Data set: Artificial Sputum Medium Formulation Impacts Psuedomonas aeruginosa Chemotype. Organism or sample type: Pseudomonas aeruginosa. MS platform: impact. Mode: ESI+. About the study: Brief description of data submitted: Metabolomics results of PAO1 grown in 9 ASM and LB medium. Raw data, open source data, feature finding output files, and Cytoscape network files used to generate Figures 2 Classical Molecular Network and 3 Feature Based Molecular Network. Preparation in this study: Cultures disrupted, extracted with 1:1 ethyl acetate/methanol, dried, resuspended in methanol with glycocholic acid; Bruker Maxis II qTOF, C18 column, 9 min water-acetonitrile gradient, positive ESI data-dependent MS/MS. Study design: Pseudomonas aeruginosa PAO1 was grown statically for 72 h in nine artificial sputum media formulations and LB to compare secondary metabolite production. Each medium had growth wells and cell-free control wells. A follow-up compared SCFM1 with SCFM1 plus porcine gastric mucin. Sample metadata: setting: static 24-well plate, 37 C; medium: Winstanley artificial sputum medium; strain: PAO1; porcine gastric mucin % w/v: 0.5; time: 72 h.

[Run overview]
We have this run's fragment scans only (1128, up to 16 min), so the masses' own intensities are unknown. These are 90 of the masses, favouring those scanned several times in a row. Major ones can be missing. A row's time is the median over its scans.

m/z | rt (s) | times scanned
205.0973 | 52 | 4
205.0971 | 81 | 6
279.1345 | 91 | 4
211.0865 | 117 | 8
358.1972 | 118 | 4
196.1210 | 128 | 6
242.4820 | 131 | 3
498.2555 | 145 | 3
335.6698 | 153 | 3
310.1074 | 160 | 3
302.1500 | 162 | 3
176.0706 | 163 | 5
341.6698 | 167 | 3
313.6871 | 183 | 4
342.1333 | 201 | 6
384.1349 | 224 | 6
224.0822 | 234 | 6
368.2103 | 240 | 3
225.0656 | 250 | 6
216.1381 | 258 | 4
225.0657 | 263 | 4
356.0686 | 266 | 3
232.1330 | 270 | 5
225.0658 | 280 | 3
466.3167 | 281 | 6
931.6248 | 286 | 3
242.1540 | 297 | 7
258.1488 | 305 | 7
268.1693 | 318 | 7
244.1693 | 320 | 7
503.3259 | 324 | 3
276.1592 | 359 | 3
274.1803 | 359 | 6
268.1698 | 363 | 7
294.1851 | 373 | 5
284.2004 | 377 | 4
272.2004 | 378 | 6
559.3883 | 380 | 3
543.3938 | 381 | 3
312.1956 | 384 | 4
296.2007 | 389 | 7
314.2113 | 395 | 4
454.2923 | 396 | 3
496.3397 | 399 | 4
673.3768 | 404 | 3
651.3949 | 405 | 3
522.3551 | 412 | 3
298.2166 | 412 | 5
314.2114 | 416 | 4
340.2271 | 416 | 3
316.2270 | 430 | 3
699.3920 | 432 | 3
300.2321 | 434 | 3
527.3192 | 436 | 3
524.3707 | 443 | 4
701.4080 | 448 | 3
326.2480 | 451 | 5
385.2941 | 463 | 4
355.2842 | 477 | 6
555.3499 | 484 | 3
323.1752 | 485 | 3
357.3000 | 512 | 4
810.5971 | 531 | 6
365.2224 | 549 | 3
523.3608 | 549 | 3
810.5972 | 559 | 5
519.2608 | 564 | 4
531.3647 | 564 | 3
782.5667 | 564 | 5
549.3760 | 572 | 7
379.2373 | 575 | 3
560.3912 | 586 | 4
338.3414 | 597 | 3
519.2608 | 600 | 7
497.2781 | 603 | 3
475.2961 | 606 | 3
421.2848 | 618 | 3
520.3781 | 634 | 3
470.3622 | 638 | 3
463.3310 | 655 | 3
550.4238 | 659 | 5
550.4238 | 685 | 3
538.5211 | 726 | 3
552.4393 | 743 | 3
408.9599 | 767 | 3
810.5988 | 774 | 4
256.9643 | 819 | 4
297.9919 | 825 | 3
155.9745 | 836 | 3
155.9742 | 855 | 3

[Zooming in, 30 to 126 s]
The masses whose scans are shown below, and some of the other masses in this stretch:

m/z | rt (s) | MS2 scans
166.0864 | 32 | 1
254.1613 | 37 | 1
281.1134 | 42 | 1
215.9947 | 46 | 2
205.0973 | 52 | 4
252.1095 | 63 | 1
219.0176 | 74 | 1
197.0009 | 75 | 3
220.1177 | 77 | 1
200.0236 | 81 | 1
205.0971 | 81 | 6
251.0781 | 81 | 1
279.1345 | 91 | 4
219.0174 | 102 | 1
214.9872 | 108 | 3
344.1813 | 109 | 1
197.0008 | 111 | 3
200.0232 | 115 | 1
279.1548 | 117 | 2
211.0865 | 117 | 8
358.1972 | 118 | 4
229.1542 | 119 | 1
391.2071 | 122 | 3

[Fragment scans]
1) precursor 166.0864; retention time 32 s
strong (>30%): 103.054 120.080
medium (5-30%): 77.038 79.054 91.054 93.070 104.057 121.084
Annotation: [M+H]+ of Phenylalanine (C9H11NO2); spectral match. NC(Cc1ccccc1)C(=O)O. Compound class: Organic acids and derivatives > Carboxylic acids and derivatives.
Peak assignments: 79.054 = C6H7+ from *c1ccccc1; 91.054 = C7H7+ benzyl/tropylium; 93.070 = C7H9+ from *Cc1ccccc1; 103.054 = C8H7+ loss of CH5NO2; 120.080 = C8H10N+ phenylalanine immonium

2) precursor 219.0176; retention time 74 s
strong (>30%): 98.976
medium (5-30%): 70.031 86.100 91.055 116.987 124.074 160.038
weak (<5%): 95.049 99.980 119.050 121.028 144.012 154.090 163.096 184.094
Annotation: Reads as inorganic or metal-containing ion.

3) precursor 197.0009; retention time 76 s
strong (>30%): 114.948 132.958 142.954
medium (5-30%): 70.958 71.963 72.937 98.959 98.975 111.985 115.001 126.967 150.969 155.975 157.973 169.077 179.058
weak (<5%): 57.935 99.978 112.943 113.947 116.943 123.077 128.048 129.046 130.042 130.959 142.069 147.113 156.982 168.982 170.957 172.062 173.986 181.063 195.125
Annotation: Reads as inorganic or metal-containing ion.

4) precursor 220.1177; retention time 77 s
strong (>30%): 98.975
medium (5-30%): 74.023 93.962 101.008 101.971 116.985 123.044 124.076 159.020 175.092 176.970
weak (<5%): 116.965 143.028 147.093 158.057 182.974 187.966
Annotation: Best ion formula, uncertain: C9H18NO5+. Some main peaks are unassigned, so the spectrum may be mixed.

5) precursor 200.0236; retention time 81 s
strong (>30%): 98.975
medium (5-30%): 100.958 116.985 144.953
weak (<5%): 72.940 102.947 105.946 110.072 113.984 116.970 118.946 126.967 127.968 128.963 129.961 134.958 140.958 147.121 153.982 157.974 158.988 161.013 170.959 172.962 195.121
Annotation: Reads as inorganic or metal-containing ion.

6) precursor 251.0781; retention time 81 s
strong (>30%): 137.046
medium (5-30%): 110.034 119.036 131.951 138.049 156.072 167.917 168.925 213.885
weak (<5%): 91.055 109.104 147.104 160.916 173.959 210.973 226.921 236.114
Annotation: Likely formula C10H10N4O4 ([M+H]+, ion C10H11N4O4+). This scan alone may not settle the call.
Peak assignments: 137.046 = C5H5N4O+ loss of C5H6O3
Chance of each structure for C10H10N4O4 [M+H]+: O=c1[nH]cnc2c1ncn2C1OC(CO)=CC1O, p=7%; O=c1[nH]cnc2c1ncn2C1C=C(O)C(CO)O1 (in silico), p=4%; other, p=89%

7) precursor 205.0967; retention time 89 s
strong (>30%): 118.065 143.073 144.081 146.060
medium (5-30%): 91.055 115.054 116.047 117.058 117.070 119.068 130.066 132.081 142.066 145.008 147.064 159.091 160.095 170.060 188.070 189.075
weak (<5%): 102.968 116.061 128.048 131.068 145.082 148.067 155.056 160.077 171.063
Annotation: [M+H]+ of Tryptophan (C11H12N2O2); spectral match. NC(Cc1c[nH]c2ccccc12)C(=O)O. Belongs to Indoles and derivatives.
Peak assignments: 115.054 = C9H7+ loss of C2H6N2O2; 117.058 = C8H7N+•; 117.070 = C9H9+ loss of C2H4N2O2; 118.065 = C8H8N+ from *c1c[nH]c2ccccc12; 130.066 = C9H8N+ indolylmethyl (quinolinium); 132.081 = C9H10N+ from *Cc1c[nH]c2ccccc12; 142.066 = C10H8N+ loss of CH5NO2; 143.073 = C10H9N+•; 144.081 = C10H10N+ loss of CH3NO2; 146.060 = C9H8NO+ loss of C2H5NO; 159.091 = C10H11N2+ tryptophan immonium; 170.060 = C11H8NO+ loss of H2O + NH3; 188.070 = C11H10NO2+ loss of NH3

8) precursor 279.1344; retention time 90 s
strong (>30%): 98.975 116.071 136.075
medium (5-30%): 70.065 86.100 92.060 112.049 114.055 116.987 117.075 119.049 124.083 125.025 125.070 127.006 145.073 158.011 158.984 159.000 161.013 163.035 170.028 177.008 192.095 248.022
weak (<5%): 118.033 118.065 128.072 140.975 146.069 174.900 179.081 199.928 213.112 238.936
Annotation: Composition C14H19N2O4+; not identified further. This scan alone may not settle the call. Some main peaks are unassigned, so the spectrum may be mixed.

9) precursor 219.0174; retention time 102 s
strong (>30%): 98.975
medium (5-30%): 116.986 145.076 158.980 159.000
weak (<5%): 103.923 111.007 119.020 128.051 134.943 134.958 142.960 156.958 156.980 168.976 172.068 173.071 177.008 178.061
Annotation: Reads as inorganic or metal-containing ion.

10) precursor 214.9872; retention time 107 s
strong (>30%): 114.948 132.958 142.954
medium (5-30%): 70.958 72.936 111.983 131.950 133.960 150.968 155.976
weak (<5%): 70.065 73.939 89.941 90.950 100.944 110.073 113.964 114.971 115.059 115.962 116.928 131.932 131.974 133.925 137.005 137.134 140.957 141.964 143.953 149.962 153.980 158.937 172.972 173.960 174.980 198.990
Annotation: Reads as inorganic or metal-containing ion.

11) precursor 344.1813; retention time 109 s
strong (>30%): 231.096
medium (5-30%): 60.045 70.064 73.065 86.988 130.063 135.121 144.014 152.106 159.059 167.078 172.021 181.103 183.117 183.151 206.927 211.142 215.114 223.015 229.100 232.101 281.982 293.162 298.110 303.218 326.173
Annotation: [M+H]+ of C15H25N3O6; a weak lead is Ile-Pro-Asp, CCC(C)C(N)C(=O)N1CCCC1C(=O)NC(CC(=O)O)C(=O)O or something close to it.
Peak assignments: 60.045 = C2H6NO+; 73.065 = C4H9O+; 152.106 = C9H14NO+ loss of C6H12N2O5; 183.117 = C14H15+; 231.096 = C9H15N2O5+ loss of C6H11NO
Chance of each structure for C15H25N3O6 [M+H]+: Ile-Pro-Asp, CCC(C)C(N)C(=O)N1CCCC1C(=O)NC(CC(=O)O)C(=O)O, p=40%; Leu-Pro-Asp, CC(C)CC(N)C(=O)N1CCCC1C(=O)NC(CC(=O)O)C(=O)O, p=6%; other, p=54%

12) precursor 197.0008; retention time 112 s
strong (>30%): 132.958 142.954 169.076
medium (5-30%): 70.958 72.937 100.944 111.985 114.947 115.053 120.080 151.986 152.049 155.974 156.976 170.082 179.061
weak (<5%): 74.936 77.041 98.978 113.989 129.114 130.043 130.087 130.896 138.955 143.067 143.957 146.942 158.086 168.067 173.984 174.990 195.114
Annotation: Reads as inorganic or metal-containing ion.

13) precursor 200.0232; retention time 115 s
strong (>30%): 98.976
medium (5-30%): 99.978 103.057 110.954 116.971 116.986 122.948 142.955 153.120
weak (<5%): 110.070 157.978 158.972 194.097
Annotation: Reads as inorganic or metal-containing ion.

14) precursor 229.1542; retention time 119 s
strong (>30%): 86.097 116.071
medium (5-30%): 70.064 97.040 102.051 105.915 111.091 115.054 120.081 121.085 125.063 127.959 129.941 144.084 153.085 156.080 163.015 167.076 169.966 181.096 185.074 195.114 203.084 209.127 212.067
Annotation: [M+H]+ of C11H20N2O3; a weak lead is H-Ile-Pro-OH, CCC(C)C(N)C(=O)N1CCCC1C(=O)O or something close to it. Class: Carboxylic acids and derivatives.
Peak assignments: 70.064 = C4H8N+ loss of C7H13NO3; 86.097 = C5H12N+ loss of C6H9NO3; 97.040 = C4H5N2O+ loss of C7H16O2; 111.091 = C6H11N2+ loss of C5H10O3; 115.054 = C9H7+; 116.071 = C5H10NO2+ loss of C6H11NO; 120.081 = C8H10N+; 121.085 = C5H13O3+ loss of C6H8N2; 181.096 = C9H13N2O2+
Chance of each structure for C11H20N2O3 [M+H]+: H-Ile-Pro-OH, CCC(C)C(N)C(=O)N1CCCC1C(=O)O, p=37%; Leucylproline, CC(C)CC(N)C(=O)N1CCCC1C(=O)O, p=13%; other, p=50%

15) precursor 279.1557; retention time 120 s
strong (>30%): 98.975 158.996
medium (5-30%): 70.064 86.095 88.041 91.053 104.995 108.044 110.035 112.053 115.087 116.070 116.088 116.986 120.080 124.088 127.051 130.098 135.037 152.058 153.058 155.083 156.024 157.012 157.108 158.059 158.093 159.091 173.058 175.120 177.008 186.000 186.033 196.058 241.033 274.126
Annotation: Low-mass fragments fit 159.091 C10H11N2+, 157.108 C6H13N4O+, 120.080 C8H10N+, 116.070 C5H10NO2+, 115.087 C5H11N2O+. Formula: undetermined. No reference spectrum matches.

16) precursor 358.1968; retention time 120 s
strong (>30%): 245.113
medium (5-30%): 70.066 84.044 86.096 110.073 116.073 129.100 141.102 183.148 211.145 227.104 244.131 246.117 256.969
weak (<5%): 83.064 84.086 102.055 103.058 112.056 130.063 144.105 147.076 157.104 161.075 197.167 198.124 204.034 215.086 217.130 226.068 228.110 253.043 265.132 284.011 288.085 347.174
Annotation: [M+H]+ of C16H27N3O6; a weak lead is Ile-Pro-Glu, CCC(C)C(N)C(=O)N1CCCC1C(=O)NC(CCC(=O)O)C(=O)O or something close to it.
Peak assignments: 70.066 = C4H8N+; 84.044 = C4H6NO+; 86.096 = C5H12N+; 141.102 = C7H13N2O+; 147.076 = C5H11N2O3+; 183.148 = C10H19N2O+ loss of C6H9NO5; 198.124 = C9H16N3O2+ loss of C7H12O4; 245.113 = C10H17N2O5+ loss of C6H11NO
Chance of each structure for C16H27N3O6 [M+H]+: Ile-Pro-Glu, CCC(C)C(N)C(=O)N1CCCC1C(=O)NC(CCC(=O)O)C(=O)O, p=10%; Leu-Pro-Glu, CC(C)CC(N)C(=O)N1CCCC1C(=O)NC(CCC(=O)O)C(=O)O, p=9%; CCC(C)C(N)C(=O)N1CCCC1C(=O)NC(C(=O)O)C(C)C(=O)O (in silico), p=5%; other, p=76%

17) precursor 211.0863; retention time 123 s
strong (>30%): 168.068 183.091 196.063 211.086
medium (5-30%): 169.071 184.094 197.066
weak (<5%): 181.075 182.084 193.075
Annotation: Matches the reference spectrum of Pyocyanin. Formula C13H10N2O, ion [M+H]+, structure Cn1c2cccc(=O)c-2nc2ccccc21. (Organoheterocyclic compounds > Diazanaphthalenes).
Peak assignments: 168.068 = C11H8N2+•; 181.075 = C12H9N2+ loss of CH2O; 183.091 = C12H11N2+ loss of CO; 193.075 = C13H9N2+ loss of H2O; 196.063 = C12H8N2O+•; 211.086 = C13H11N2O+ (precursor)

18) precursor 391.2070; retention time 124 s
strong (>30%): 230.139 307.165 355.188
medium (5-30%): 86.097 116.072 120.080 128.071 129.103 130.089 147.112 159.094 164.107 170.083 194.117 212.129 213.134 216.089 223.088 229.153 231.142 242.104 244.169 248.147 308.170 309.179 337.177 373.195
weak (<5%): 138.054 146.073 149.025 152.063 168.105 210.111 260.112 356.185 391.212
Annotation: Likely formula C17H30N2O8 ([M+H]+, ion C17H31N2O8+). Class: Carboxylic acids and derivatives.
Peak assignments: 86.097 = C5H12N+; 120.080 = C8H10N+; 128.071 = C6H10NO2+; 129.103 = C6H13N2O+; 138.054 = C7H8NO2+; 164.107 = C10H14NO+; 194.117 = C11H16NO2+ loss of C6H15NO6; 212.129 = C11H18NO3+ loss of C6H13NO5; 230.139 = C11H20NO4+ loss of C6H11NO4; 244.169 = C16H22NO+; 260.112 = C11H18NO6+ loss of C6H13NO2; 307.165 = C16H23N2O4+; 337.177 = C17H25N2O5+ loss of 3 H2O; 373.195 = C17H29N2O7+ loss of H2O
Chance of each structure for C17H30N2O8 [M+H]+: CC(C)CC(NCC(=O)C(O)C(O)C(O)CO)C(=O)N1CCCC1C(=O)O (in silico), p=17%; CCC(C)C(NCC(=O)C(O)C(O)C(O)CO)C(=O)N1CCCC1C(=O)O (in silico), p=3%; other, p=80%

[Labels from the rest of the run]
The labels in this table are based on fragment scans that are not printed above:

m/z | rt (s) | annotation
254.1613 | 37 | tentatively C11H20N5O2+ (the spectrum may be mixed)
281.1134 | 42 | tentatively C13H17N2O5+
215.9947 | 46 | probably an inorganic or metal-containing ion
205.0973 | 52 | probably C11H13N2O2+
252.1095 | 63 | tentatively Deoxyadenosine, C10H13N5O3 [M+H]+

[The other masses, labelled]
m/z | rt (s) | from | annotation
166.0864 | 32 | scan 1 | putatively Phenylalanine, C9H11NO2 [M+H]+
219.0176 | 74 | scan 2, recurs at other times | probably an inorganic or metal-containing ion (perhaps background, or a peak's tail)
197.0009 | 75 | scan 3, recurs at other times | probably an inorganic or metal-containing ion (perhaps background, or a peak's tail)
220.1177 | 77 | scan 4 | tentatively C9H18NO5+ (the spectrum may be mixed)
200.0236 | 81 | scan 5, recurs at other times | probably an inorganic or metal-containing ion (perhaps background, or a peak's tail)
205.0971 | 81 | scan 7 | putatively Tryptophan, C11H12N2O2 [M+H]+
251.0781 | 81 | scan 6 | probably C10H10N4O4 [M+H]+
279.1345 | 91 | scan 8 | probably C14H19N2O4+ (the spectrum may be mixed)
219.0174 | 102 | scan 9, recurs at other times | probably an inorganic or metal-containing ion (perhaps background, or a peak's tail)
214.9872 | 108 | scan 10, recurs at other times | probably an inorganic or metal-containing ion (perhaps background, or a peak's tail)
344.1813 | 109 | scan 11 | tentatively Ile-Pro-Asp or an isomer, C15H25N3O6 [M+H]+
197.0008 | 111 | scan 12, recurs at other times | probably an inorganic or metal-containing ion (perhaps background, or a peak's tail)
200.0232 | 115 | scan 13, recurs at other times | probably an inorganic or metal-containing ion (perhaps background, or a peak's tail)
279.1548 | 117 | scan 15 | unknown
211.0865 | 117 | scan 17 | putatively Pyocyanin, C13H10N2O [M+H]+
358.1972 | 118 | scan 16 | tentatively Ile-Pro-Glu or an isomer, C16H27N3O6 [M+H]+
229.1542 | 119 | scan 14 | tentatively H-Ile-Pro-OH or an isomer, C11H20N2O3 [M+H]+
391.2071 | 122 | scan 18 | probably C17H30N2O8 [M+H]+